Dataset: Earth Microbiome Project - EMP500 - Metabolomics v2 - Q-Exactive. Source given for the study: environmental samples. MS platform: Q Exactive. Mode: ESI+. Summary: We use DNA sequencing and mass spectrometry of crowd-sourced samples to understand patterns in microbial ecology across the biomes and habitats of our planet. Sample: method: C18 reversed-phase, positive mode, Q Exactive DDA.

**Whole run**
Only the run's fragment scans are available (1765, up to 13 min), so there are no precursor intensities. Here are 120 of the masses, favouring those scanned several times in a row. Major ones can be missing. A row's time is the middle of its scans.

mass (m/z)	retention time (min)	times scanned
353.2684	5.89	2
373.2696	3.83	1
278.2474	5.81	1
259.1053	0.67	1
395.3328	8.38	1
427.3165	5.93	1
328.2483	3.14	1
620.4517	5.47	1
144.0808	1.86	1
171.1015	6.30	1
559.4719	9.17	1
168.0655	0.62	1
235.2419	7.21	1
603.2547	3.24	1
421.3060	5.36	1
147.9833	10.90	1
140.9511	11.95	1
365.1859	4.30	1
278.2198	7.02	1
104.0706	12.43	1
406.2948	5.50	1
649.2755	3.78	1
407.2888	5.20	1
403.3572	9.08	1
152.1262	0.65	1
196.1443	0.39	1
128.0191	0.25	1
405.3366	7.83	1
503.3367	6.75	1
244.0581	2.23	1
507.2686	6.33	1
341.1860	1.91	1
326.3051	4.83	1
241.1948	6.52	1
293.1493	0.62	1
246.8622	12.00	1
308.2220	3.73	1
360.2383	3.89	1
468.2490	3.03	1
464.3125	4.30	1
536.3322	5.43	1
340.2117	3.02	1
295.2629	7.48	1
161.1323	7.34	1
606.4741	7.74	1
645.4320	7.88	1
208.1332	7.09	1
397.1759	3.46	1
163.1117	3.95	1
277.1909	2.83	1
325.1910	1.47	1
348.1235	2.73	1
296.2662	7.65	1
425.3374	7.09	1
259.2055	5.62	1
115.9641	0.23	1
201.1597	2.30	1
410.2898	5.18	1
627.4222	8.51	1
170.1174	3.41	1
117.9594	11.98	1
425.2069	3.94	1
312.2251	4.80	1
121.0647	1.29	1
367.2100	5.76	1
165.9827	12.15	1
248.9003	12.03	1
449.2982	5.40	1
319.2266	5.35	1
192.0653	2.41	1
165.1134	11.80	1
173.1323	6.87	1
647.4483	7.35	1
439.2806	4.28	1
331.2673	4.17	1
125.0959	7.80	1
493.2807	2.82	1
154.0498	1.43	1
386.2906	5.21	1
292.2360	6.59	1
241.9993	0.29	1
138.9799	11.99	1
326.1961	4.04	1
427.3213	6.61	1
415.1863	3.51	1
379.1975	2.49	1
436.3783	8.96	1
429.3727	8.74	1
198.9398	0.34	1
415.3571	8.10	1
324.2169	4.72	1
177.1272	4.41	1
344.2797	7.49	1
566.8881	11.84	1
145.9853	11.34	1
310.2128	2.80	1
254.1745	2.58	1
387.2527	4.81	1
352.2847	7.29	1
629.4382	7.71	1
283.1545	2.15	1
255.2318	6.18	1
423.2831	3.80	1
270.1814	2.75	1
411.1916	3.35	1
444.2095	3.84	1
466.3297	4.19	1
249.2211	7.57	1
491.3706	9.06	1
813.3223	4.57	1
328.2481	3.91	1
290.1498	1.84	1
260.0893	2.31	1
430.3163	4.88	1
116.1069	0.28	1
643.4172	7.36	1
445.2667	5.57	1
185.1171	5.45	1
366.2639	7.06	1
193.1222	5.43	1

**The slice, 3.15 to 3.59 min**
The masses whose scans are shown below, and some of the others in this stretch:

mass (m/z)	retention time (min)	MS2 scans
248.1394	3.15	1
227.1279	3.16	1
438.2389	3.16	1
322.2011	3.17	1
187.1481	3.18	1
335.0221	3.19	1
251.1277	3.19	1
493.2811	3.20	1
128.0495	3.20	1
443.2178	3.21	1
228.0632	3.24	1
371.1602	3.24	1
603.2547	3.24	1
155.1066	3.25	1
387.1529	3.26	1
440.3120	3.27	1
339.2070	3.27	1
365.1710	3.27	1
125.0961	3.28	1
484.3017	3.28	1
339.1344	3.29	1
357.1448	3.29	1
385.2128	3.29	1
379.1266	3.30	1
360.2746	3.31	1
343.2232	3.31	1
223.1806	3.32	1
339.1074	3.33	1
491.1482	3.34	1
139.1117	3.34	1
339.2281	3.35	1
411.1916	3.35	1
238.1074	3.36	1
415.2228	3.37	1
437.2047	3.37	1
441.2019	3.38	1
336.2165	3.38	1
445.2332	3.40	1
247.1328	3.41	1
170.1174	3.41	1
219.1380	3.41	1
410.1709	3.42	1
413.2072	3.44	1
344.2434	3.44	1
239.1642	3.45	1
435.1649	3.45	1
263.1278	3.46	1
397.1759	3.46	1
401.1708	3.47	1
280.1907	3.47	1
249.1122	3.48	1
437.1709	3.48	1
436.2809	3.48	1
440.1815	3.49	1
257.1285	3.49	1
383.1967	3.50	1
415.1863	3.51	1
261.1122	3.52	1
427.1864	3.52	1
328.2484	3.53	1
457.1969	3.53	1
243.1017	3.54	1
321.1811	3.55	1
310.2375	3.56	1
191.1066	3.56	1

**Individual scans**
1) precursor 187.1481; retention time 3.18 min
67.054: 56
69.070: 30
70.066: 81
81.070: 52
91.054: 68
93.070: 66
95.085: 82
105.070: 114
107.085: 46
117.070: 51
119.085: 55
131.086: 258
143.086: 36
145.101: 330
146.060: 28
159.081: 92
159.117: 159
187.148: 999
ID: Neutral losses: C2H4 to 159.117, C3H6 to 145.101, C4H8 to 131.086, C5H8 to 119.085. Low-mass fragments fit 159.117 C12H15+, 145.101 C11H13+, 143.086 C11H11+, 131.086 C10H11+, 119.085 C9H11+, 117.070 C9H9+, 107.085 C8H11+, 105.070 C8H9+, 95.085 C7H11+, 93.070 C7H9+, 91.054 C7H7+, 81.070 C6H9+, 69.070 C5H9+, 67.054 C5H7+. Often a marker: 91.054 (benzyl or tropylium); isomers are possible.

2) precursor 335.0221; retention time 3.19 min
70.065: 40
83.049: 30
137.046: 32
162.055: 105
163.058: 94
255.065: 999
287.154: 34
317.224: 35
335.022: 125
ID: Formula candidates: C15H11O7S+ 0.10. Neutral losses: SO3 to 255.065.

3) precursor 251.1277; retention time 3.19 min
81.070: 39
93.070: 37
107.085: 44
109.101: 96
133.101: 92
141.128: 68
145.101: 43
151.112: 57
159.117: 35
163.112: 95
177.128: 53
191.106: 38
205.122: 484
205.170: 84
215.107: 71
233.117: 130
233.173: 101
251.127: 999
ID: Likely formula C14H18O4 ([M+H]+, ion C14H19O4+).
Peaks:
81.070 C6H9+ loss of C8H10O4
93.070 C7H9+ loss of C7H10O4
107.085 C8H11+ loss of C6H8O4
109.101 C8H13+ loss of C6H6O4
145.101 C11H13+ loss of C3H6O4
151.112 C10H15O+ loss of C4H4O3
159.117 C12H15+ loss of C2H4O4
163.112 C11H15O+ loss of C3H4O3
177.128 C12H17O+ loss of C2H2O3
191.106 C12H15O2+ loss of C2H4O2
205.122 C13H17O2+ loss of CH2O2
215.107 C14H15O2+ loss of 2 H2O
233.117 C14H17O3+ loss of H2O
251.127 C14H19O4+ (precursor)

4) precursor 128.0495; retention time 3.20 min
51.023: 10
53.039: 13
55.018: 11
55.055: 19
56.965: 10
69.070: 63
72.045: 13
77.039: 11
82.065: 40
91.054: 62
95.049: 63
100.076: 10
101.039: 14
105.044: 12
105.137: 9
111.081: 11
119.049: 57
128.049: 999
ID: Ion formula C9H6N+; adduct and structure open. This ion alone may not settle the call.

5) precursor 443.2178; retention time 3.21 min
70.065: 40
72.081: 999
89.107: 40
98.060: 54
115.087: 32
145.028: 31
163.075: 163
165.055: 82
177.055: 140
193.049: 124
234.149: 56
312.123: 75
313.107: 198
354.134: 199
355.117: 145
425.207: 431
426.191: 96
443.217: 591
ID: Ion formula C24H31N2O6+; adduct and structure open.
Peaks:
72.081 C4H10N+
89.107 C4H13N2+
98.060 C5H8NO+
163.075 C10H11O2+
165.055 C9H9O3+
177.055 C10H9O3+
193.049 C10H9O4+
234.149 C14H20NO2+
312.123 C18H18NO4+ loss of C6H13NO2
313.107 C18H17O5+ loss of C6H14N2O
354.134 C20H20NO5+ loss of C4H11NO
355.117 C20H19O6+ loss of C4H12N2
425.207 C24H29N2O5+ loss of H2O
426.191 C24H28NO6+ loss of NH3
443.217 C24H31N2O6+ (precursor)

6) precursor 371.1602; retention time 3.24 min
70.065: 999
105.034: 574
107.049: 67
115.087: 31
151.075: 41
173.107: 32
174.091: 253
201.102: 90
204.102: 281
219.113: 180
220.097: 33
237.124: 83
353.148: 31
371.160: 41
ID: Likely formula C20H22N2O5 ([M+H]+, ion C20H23N2O5+). Class: Carboxylic acids and derivatives.
Candidates for C20H22N2O5 [M+H]+, with the chance of each:
O=C(Cc1ccc(O)cc1)NC(CCCNC(=O)c1ccccc1)C(=O)O (in silico), p=15%
other, p=85%
Peaks:
70.065 C4H8N+
105.034 C7H5O+
107.049 C7H7O+
151.075 C9H11O2+
174.091 C11H12NO+ loss of C9H11NO4
201.102 C12H13N2O+ loss of C8H10O4
204.102 C12H14NO2+ loss of C8H9NO3
219.113 C12H15N2O2+ loss of C8H8O3
237.124 C12H17N2O3+ loss of C8H6O2
371.160 C20H23N2O5+ (precursor)

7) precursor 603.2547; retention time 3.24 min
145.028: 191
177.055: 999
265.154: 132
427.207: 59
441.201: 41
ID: Likely formula C30H38N2O11 ([M+H]+, ion C30H39N2O11+).
Candidates for C30H38N2O11 [M+H]+, with the chance of each:
COc1cc(C=CC(=O)NCCCCNC(=O)C=Cc2ccc(OC3OC(CO)C(O)C(O)C3O)c(OC)c2)ccc1O (in silico), p=16%
other, p=84%
Peaks:
145.028 C9H5O2+
177.055 C10H9O3+
265.154 C14H21N2O3+
427.207 C20H31N2O8+ loss of C10H8O3
441.201 C24H29N2O6+ loss of C6H10O5

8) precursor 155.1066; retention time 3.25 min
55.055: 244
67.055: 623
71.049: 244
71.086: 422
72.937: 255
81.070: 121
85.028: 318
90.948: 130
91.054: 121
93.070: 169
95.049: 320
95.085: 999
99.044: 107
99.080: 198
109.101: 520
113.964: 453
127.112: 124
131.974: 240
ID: Ion formula C9H15O2+; adduct and structure open.
Candidates, with the chance of each:
5-pentyl-3H-furan-2-one, CCCCCC1=CCC(=O)O1 as [M+H]+, p=10%
4-oxononanoic acid, CCCCCC(=O)CCC(=O)O as [M+H-H2O]+, p=6%
other, p=84%
Peaks:
55.055 C4H7+ loss of C5H8O2
67.055 C5H7+ loss of C4H8O2
71.049 C4H7O+ loss of C5H8O
71.086 C5H11+ loss of C4H4O2
81.070 C6H9+ loss of C3H6O2
85.028 C4H5O2+ loss of C5H10
91.054 C7H7+
93.070 C7H9+ loss of C2H6O2
95.049 C6H7O+ loss of C3H8O
95.085 C7H11+ loss of C2H4O2
99.044 C5H7O2+ loss of C4H8
99.080 C6H11O+ loss of C3H4O
109.101 C8H13+ loss of CH2O2
127.112 C8H15O+ loss of CO

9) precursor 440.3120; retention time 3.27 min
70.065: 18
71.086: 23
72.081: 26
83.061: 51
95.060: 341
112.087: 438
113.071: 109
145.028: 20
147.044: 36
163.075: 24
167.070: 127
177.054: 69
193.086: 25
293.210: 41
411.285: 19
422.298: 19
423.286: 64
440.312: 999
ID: Best ion formula, uncertain: C23H42N3O5+.
Peaks:
70.065 C4H8N+
71.086 C5H11+
72.081 C4H10N+
83.061 C4H7N2+
95.060 C5H7N2+
112.087 C5H10N3+
113.071 C5H9N2O+
145.028 C9H5O2+
147.044 C9H7O2+
163.075 C10H11O2+
167.070 C9H11O3+
177.054 C10H9O3+
193.086 C11H13O3+
411.285 C22H39N2O5+ loss of CH3N
423.286 C23H39N2O5+ loss of NH3
440.312 C23H42N3O5+ (precursor)

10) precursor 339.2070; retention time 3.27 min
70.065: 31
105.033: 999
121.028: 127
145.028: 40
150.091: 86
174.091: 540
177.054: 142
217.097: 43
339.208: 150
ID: Likely formula C21H26N2O2 ([M+H]+, ion C21H27N2O2+).
Peaks:
105.033 C7H5O+
121.028 C7H5O2+
145.028 C9H5O2+ loss of C12H22N2
150.091 C9H12NO+ loss of C12H15NO
174.091 C11H12NO+ loss of C10H15NO
217.097 C12H13N2O2+ loss of C9H14
339.208 C21H27N2O2+ (precursor)

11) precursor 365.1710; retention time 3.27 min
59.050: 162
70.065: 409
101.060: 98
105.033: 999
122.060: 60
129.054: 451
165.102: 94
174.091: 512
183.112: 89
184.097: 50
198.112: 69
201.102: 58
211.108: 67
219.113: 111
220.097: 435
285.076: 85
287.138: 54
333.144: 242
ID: Likely formula C18H24N2O6 ([M+H]+, ion C18H25N2O6+). Class: Carboxylic acids and derivatives.
Peaks:
59.050 C3H7O+
70.065 C4H8N+
101.060 C5H9O2+
105.033 C7H5O+
122.060 C7H8NO+
129.054 C6H9O3+
165.102 C9H13N2O+
174.091 C11H12NO+ loss of C7H13NO5
183.112 C9H15N2O2+ loss of C9H10O4
184.097 C9H14NO3+ loss of C9H11NO3
198.112 C10H16NO3+ loss of C8H9NO3
201.102 C12H13N2O+ loss of C6H12O5
211.108 C10H15N2O3+ loss of C8H10O3
219.113 C12H15N2O2+ loss of C6H10O4
220.097 C12H14NO3+ loss of C6H11NO3
287.138 C16H19N2O3+ loss of C2H6O3
333.144 C17H21N2O5+ loss of CH4O

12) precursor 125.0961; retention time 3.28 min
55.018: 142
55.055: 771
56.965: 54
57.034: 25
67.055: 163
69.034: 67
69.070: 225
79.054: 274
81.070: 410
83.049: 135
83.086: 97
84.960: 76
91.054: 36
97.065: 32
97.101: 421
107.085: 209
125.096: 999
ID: Ion formula C8H13O+; adduct and structure open. Possibly formed in the source.
Peaks:
55.018 C3H3O+ loss of C5H10
55.055 C4H7+ loss of C4H6O
67.055 C5H7+ loss of C3H6O
69.034 C4H5O+ loss of C4H8
69.070 C5H9+ loss of C3H4O
79.054 C6H7+ loss of C2H6O
81.070 C6H9+ loss of C2H4O
83.049 C5H7O+ loss of C3H6
83.086 C6H11+ loss of C2H2O
91.054 C7H7+
97.065 C6H9O+ loss of C2H4
97.101 C7H13+ loss of CO
107.085 C8H11+ loss of H2O
125.096 C8H13O+ (precursor)

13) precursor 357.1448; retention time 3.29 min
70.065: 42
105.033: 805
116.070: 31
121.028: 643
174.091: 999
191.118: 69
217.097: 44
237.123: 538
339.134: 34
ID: Likely formula C19H20N2O5 ([M+H]+, ion C19H21N2O5+). Class: Benzene and substituted derivatives.
Candidates for C19H20N2O5 [M+H]+, with the chance of each:
O=C(NCCCC(NC(=O)c1ccc(O)cc1)C(=O)O)c1ccccc1 (in silico), p=7%
O=C(NCCCC(NC(=O)c1ccccc1)C(=O)O)c1ccc(O)cc1 (in silico), p=5%
O=C(NCCCC(NC(=O)c1ccccc1O)C(=O)O)c1ccccc1 (in silico), p=4%
other, p=84%
Peaks:
70.065 C4H8N+
105.033 C7H5O+
121.028 C7H5O2+
174.091 C11H12NO+ loss of C8H9NO4
191.118 C11H15N2O+ loss of C8H6O4
217.097 C12H13N2O2+ loss of C7H8O3
237.123 C12H17N2O3+ loss of C7H4O2

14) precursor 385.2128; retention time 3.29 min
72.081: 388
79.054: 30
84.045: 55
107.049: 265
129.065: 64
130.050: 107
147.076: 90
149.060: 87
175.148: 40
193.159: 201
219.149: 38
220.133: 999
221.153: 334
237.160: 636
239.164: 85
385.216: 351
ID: Ion formula C22H29N2O4+; adduct and structure open. A better scan would help confirm this.
Peaks:
72.081 C4H10N+
84.045 C4H6NO+
107.049 C7H7O+
129.065 C5H9N2O2+
130.050 C5H8NO3+
147.076 C5H11N2O3+
149.060 C9H9O2+
175.148 C13H19+
193.159 C13H21O+ loss of C9H8N2O3
220.133 C13H18NO2+ loss of C9H11NO2
221.153 C14H21O2+ loss of C8H8N2O2
237.160 C13H21N2O2+ loss of C9H8O2
385.216 C22H29N2O4+ (precursor)

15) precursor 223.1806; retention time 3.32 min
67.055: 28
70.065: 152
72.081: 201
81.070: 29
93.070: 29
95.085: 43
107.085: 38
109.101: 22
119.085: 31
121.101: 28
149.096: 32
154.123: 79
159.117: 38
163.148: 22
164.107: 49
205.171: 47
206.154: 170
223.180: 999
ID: Likely formula C13H22N2O ([M+H]+, ion C13H23N2O+).
Peaks:
67.055 C5H7+ loss of C8H16N2O
70.065 C4H8N+ loss of C9H15NO
72.081 C4H10N+ loss of C9H13NO
81.070 C6H9+ loss of C7H14N2O
93.070 C7H9+ loss of C6H14N2O
95.085 C7H11+ loss of C6H12N2O
107.085 C8H11+ loss of C5H12N2O
109.101 C8H13+ loss of C5H10N2O
119.085 C9H11+ loss of C4H12N2O
149.096 C10H13O+ loss of C3H10N2
154.123 C9H16NO+ loss of C4H7N
159.117 C12H15+
163.148 C12H19+ loss of CH4N2O
164.107 C10H14NO+ loss of C3H9N
206.154 C13H20NO+ loss of NH3
223.180 C13H23N2O+ (precursor)

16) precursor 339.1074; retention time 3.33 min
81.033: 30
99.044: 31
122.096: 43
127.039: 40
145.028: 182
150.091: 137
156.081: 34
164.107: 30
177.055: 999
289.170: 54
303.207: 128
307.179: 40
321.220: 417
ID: Likely formula C16H18O8 ([M+H]+, ion C16H19O8+).
Candidates for C16H20O9 [M+H-H2O]+, with the chance of each:
HY-N2723, COc1cc(C=CC(=O)OCC2OC(O)C(O)C(O)C2O)ccc1O, p=7%
Feruloyl Hexoside, COc1cc(C=CC(=O)OC2OC(CO)C(O)C(O)C2O)ccc1O, p=5%
other, p=88%
Peaks:
127.039 C6H7O3+
145.028 C9H5O2+ loss of C7H14O6
177.055 C10H9O3+ loss of C6H10O5

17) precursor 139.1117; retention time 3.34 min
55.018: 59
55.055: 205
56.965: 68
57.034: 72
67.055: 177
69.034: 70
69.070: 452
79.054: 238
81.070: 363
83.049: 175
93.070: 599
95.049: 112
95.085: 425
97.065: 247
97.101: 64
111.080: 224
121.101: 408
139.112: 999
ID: Ion formula C9H15O+; adduct and structure open.
Peaks:
55.018 C3H3O+ loss of C6H12
55.055 C4H7+ loss of C5H8O
57.034 C3H5O+ loss of C6H10
67.055 C5H7+ loss of C4H8O
69.034 C4H5O+ loss of C5H10
69.070 C5H9+ loss of C4H6O
79.054 C6H7+ loss of C3H8O
81.070 C6H9+ loss of C3H6O
83.049 C5H7O+ loss of C4H8
93.070 C7H9+ loss of C2H6O
95.049 C6H7O+ loss of C3H8
95.085 C7H11+ loss of C2H4O
97.065 C6H9O+ loss of C3H6
97.101 C7H13+ loss of C2H2O
111.080 C7H11O+ loss of C2H4
139.112 C9H15O+ (precursor)

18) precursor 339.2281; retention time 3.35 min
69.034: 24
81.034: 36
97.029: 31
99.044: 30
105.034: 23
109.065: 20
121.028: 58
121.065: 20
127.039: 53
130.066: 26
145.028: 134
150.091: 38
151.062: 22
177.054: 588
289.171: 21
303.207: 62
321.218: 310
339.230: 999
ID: Neutral losses: H2O to 321.218, 2 H2O to 303.207. Low-mass fragments fit 150.091 C9H12NO+, 127.039 C6H7O3+, 99.044 C5H7O2+, 97.029 C5H5O2+, 81.034 C5H5O+.

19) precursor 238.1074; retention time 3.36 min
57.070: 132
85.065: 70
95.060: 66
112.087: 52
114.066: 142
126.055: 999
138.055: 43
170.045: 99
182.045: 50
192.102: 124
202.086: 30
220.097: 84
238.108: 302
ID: Likely formula C12H15NO4 ([M+H]+, ion C12H16NO4+).
Candidates for C12H15NO4 [M+H]+, with the chance of each:
CC1=CC(=O)C2(OC2C(=O)CC(C)C)C(=O)N1, p=41%
Fruit rot toxin A, CCC(C)C(=O)C1OC12C(=O)C=C(C)N=C2O, p=14%
Isoflavipucine, Cc1cc2c(c(O)n1)OC(C(=O)CC(C)C)O2, p=8%
other, p=37%
Peaks:
57.070 C4H9+ loss of C8H7NO4
85.065 C5H9O+ loss of C7H7NO3
126.055 C6H8NO2+ loss of C6H8O2
138.055 C7H8NO2+ loss of C5H8O2
170.045 C7H8NO4+ loss of C5H8
182.045 C8H8NO4+ loss of C4H8
192.102 C11H14NO2+ loss of CH2O2
220.097 C12H14NO3+ loss of H2O
238.108 C12H16NO4+ (precursor)

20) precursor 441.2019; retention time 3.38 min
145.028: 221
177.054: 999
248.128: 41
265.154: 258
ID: Formula C24H28N2O6, ion [M+H]+. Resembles Diferuloyl putrescine (COc1cc(C=CC(=O)NCCCCNC(=O)C=Cc2ccc(O)c(OC)c2)ccc1O) but not peak for peak; possibly an isomer. (Benzenoids > Phenols).
Peaks:
145.028 C9H5O2+
177.054 C10H9O3+
248.128 C14H18NO3+ loss of C10H11NO3
265.154 C14H21N2O3+ loss of C10H8O3

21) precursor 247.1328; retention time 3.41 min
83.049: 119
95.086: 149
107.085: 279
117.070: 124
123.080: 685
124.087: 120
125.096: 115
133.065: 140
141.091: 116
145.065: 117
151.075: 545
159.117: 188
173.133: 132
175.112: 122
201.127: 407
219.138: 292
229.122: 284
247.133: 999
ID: Ion formula C15H19O3+; adduct and structure open.
Peaks:
83.049 C5H7O+ loss of C10H12O2
95.086 C7H11+ loss of C8H8O3
107.085 C8H11+ loss of C7H8O3
117.070 C9H9+ loss of C6H10O3
123.080 C8H11O+ loss of C7H8O2
125.096 C8H13O+ loss of C7H6O2
133.065 C9H9O+ loss of C6H10O2
141.091 C8H13O2+ loss of C7H6O
145.065 C10H9O+ loss of C5H10O2
151.075 C9H11O2+ loss of C6H8O
159.117 C12H15+ loss of C3H4O3
173.133 C13H17+ loss of C2H2O3
175.112 C12H15O+ loss of C3H4O2
201.127 C14H17O+ loss of CH2O2
219.138 C14H19O2+ loss of CO
229.122 C15H17O2+ loss of H2O
247.133 C15H19O3+ (precursor)

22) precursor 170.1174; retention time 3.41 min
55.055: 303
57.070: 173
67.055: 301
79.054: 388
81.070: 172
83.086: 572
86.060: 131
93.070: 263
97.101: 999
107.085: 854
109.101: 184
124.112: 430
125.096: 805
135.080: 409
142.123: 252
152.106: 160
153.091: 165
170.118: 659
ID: Ion formula C9H16NO2+; adduct and structure open.
Candidates for C9H17NO3 [M+H-H2O]+, with the chance of each:
9-amino-9-oxononanoic acid, NC(=O)CCCCCCCC(=O)O, p=10%
other, p=90%
Peaks:
55.055 C4H7+ loss of C5H9NO2
57.070 C4H9+ loss of C5H7NO2
67.055 C5H7+ loss of C4H9NO2
79.054 C6H7+ loss of C3H9NO2
81.070 C6H9+ loss of C3H7NO2
83.086 C6H11+ loss of C3H5NO2
86.060 C4H8NO+ loss of C5H8O
93.070 C7H9+ loss of C2H7NO2
97.101 C7H13+ loss of C2H3NO2
107.085 C8H11+ loss of CH5NO2
109.101 C8H13+ loss of CH3NO2
124.112 C8H14N+ loss of CH2O2
125.096 C8H13O+ loss of CH3NO
135.080 C9H11O+ loss of H2O + NH3
142.123 C8H16NO+ loss of CO
152.106 C9H14NO+ loss of H2O
153.091 C9H13O2+ loss of NH3
170.118 C9H16NO2+ (precursor)

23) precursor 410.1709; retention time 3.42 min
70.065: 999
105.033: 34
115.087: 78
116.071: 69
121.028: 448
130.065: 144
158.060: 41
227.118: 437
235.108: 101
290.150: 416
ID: Likely formula C22H23N3O5 ([M+H]+, ion C22H24N3O5+).
Peaks:
70.065 C4H8N+
115.087 C5H11N2O+
116.071 C5H10NO2+
121.028 C7H5O2+
130.065 C9H8N+
158.060 C10H8NO+
227.118 C14H15N2O+ loss of C8H9NO4
235.108 C12H15N2O3+ loss of C10H9NO2
290.150 C15H20N3O3+ loss of C7H4O2

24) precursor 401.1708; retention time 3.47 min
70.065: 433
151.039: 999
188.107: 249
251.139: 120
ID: Likely formula C21H24N2O6 ([M+H]+, ion C21H25N2O6+).
Peaks:
70.065 C4H8N+
151.039 C8H7O3+
188.107 C12H14NO+
251.139 C13H19N2O3+ loss of C8H6O3

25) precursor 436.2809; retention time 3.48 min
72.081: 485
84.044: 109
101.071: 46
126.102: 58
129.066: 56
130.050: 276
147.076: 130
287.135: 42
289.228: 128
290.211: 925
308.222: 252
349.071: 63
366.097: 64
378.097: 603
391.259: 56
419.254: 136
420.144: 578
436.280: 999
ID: Best ion formula, uncertain: C23H38N3O5+. Class: Carboxylic acids and derivatives.
Candidates for C23H37N3O5 [M+H]+, with the chance of each:
NC(=O)CCC(NC(=O)CC1(CN2CC3(CCCCC3)CC2=O)CCCCC1)C(=O)O (in silico), p=12%
other, p=88%
Peaks:
72.081 C4H10N+
84.044 C4H6NO+
101.071 C4H9N2O+
126.102 C6H12N3+
129.066 C5H9N2O2+
130.050 C5H8NO3+
147.076 C5H11N2O3+
289.228 C18H29N2O+ loss of C5H9NO4
290.211 C18H28NO2+ loss of C5H10N2O3
308.222 C18H30NO3+ loss of C5H8N2O2
391.259 C22H35N2O4+ loss of CH3NO
419.254 C23H35N2O5+ loss of NH3
436.280 C23H38N3O5+ (precursor)

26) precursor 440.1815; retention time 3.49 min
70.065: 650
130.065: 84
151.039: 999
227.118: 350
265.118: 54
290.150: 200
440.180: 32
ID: Likely formula C23H25N3O6 ([M+H]+, ion C23H26N3O6+).
Peaks:
70.065 C4H8N+
130.065 C9H8N+
151.039 C8H7O3+
227.118 C14H15N2O+
265.118 C13H17N2O4+ loss of C10H9NO2
290.150 C15H20N3O3+ loss of C8H6O3
440.180 C23H26N3O6+ (precursor)

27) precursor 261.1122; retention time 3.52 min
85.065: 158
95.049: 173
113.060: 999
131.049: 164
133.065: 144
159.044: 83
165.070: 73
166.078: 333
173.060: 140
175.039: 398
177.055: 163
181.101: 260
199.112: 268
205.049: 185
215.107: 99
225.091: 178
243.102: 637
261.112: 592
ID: Ion formula C15H17O4+; adduct and structure open.
Peaks:
85.065 C5H9O+ loss of C10H8O3
95.049 C6H7O+ loss of C9H10O3
113.060 C6H9O2+ loss of C9H8O2
131.049 C9H7O+ loss of C6H10O3
133.065 C9H9O+ loss of C6H8O3
159.044 C10H7O2+ loss of C5H10O2
165.070 C13H9+
166.078 C13H10+•
173.060 C11H9O2+ loss of C4H8O2
175.039 C10H7O3+ loss of C5H10O
177.055 C10H9O3+ loss of C5H8O
181.101 C14H13+ loss of CH4O4
199.112 C14H15O+ loss of CH2O3
205.049 C11H9O4+ loss of C4H8
215.107 C14H15O2+ loss of CH2O2
225.091 C15H13O2+ loss of 2 H2O
243.102 C15H15O3+ loss of H2O
261.112 C15H17O4+ (precursor)

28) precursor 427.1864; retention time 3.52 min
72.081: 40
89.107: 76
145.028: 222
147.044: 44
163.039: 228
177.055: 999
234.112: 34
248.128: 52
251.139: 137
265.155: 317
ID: Likely formula C23H26N2O6 ([M+H]+, ion C23H27N2O6+). Class: Phenols.
Candidates for C23H26N2O6 [M+H]+, with the chance of each:
COc1cc(C=CC(=O)NCCCCNC(=O)C=Cc2ccc(O)c(O)c2)ccc1O (in silico), p=20%
other, p=80%
Peaks:
72.081 C4H10N+
89.107 C4H13N2+
145.028 C9H5O2+
147.044 C9H7O2+
163.039 C9H7O3+
177.055 C10H9O3+
248.128 C14H18NO3+ loss of C9H9NO3
251.139 C13H19N2O3+ loss of C10H8O3
265.155 C14H21N2O3+ loss of C9H6O3

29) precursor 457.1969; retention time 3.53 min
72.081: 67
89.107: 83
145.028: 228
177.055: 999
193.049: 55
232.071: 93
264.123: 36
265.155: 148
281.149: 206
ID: Likely formula C24H28N2O7 ([M+H]+, ion C24H29N2O7+). Class: Cinnamic acids and derivatives.
Peaks:
72.081 C4H10N+
89.107 C4H13N2+
145.028 C9H5O2+
177.055 C10H9O3+
193.049 C10H9O4+
265.155 C14H21N2O3+ loss of C10H8O4
281.149 C14H21N2O4+ loss of C10H8O3

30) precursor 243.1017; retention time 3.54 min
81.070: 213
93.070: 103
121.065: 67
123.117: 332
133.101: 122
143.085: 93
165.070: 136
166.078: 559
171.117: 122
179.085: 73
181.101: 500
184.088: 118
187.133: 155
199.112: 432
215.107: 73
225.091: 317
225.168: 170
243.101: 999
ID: Ion formula C15H15O3+; adduct and structure open.
Peaks:
81.070 C6H9+ loss of C9H6O3
93.070 C7H9+ loss of C8H6O3
121.065 C8H9O+ loss of C7H6O2
143.085 C11H11+ loss of C4H4O3
165.070 C13H9+ loss of C2H6O3
166.078 C13H10+•
171.117 C13H15+ loss of C2O3
179.085 C14H11+ loss of CH2O2 + H2O
181.101 C14H13+ loss of CH2O3
184.088 C13H12O+•
199.112 C14H15O+ loss of CO2
215.107 C14H15O2+ loss of CO
225.091 C15H13O2+ loss of H2O
243.101 C15H15O3+ (precursor)

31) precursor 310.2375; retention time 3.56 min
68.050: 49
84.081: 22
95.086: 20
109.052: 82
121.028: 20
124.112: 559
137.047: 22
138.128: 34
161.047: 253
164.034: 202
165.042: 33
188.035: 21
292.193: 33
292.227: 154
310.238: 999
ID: Best ion formula, uncertain: C18H32NO3+. This ion alone may not settle the call.
Peaks:
68.050 C4H6N+
109.052 C6H7NO+•
124.112 C8H14N+ loss of C10H18O3
138.128 C9H16N+ loss of C9H16O3
292.227 C18H30NO2+ loss of H2O
310.238 C18H32NO3+ (precursor)

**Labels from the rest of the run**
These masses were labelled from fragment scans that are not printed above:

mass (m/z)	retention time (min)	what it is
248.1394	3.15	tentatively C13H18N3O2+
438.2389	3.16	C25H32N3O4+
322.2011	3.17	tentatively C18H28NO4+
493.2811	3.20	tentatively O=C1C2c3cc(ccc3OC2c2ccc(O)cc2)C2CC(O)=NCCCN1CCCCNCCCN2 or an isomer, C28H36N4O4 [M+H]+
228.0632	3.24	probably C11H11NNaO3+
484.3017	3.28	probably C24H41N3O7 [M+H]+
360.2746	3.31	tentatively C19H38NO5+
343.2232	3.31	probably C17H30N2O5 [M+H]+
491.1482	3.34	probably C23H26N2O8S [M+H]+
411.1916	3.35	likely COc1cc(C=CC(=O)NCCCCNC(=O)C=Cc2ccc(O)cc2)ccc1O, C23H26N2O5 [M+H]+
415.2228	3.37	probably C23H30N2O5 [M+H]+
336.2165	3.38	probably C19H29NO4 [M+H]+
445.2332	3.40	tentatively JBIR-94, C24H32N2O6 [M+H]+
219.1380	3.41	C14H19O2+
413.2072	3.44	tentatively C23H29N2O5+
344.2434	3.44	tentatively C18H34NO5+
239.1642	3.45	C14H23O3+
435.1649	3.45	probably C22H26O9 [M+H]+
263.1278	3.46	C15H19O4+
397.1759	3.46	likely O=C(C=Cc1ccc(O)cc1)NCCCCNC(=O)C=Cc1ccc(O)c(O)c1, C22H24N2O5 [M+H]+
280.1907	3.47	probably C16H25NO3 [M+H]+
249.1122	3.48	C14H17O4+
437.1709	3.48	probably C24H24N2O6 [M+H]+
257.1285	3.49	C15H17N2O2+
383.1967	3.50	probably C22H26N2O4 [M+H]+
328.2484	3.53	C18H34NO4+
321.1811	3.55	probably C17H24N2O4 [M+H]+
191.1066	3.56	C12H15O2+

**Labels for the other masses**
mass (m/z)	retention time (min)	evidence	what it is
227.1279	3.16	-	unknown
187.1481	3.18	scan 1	unknown
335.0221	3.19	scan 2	unknown
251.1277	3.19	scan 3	probably C14H18O4 [M+H]+
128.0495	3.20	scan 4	probably C9H6N+
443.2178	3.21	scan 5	C24H31N2O6+
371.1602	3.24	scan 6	probably C20H22N2O5 [M+H]+
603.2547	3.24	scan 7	probably C30H38N2O11 [M+H]+
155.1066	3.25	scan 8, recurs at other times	C9H15O2+ (perhaps background, or a peak's tail)
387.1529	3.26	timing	probably [M+Na]+ of the molecule that gives 365.1710 (C18H24N2O6)
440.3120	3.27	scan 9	tentatively C23H42N3O5+
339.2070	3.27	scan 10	probably C21H26N2O2 [M+H]+
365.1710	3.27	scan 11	probably C18H24N2O6 [M+H]+
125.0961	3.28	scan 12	C8H13O+
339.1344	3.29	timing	probably [M+H-H2O]+ of the molecule that gives 357.1448 (C19H20N2O5)
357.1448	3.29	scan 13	probably C19H20N2O5 [M+H]+
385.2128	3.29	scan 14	probably C22H29N2O4+
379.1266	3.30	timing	probably [M+Na]+ of the molecule that gives 357.1448 (C19H20N2O5)
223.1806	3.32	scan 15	probably C13H22N2O [M+H]+
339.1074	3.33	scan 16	probably C16H18O8 [M+H]+
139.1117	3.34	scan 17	C9H15O+
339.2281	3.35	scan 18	unknown
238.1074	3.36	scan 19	probably C12H15NO4 [M+H]+
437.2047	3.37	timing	probably [M+Na]+ of the molecule that gives 415.2228 (C23H30N2O5)
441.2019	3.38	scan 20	tentatively Diferuloyl putrescine or an isomer, C24H28N2O6 [M+H]+
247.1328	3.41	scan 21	C15H19O3+
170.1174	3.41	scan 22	C9H16NO2+
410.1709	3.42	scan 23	probably C22H23N3O5 [M+H]+
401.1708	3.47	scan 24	probably C21H24N2O6 [M+H]+
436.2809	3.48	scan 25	tentatively C23H38N3O5+
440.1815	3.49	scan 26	probably C23H25N3O6 [M+H]+
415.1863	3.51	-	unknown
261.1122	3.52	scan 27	C15H17O4+
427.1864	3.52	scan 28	probably C23H26N2O6 [M+H]+
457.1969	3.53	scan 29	probably C24H28N2O7 [M+H]+
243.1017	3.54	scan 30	C15H15O3+
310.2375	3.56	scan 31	tentatively C18H32NO3+

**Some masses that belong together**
- At 3.27 min, 2 masses probably come from one molecule, C18H24N2O6: 365.1710 [M+H]+ and 387.1529 [M+Na]+.
- At 3.29 min, 3 masses probably come from one molecule, C19H20N2O5: 357.1448 [M+H]+, 379.1266 [M+Na]+ and 339.1344 [M+H-H2O]+.
- At 3.37 min, 2 masses probably come from one molecule, C23H30N2O5: 415.2228 [M+H]+ and 437.2047 [M+Na]+.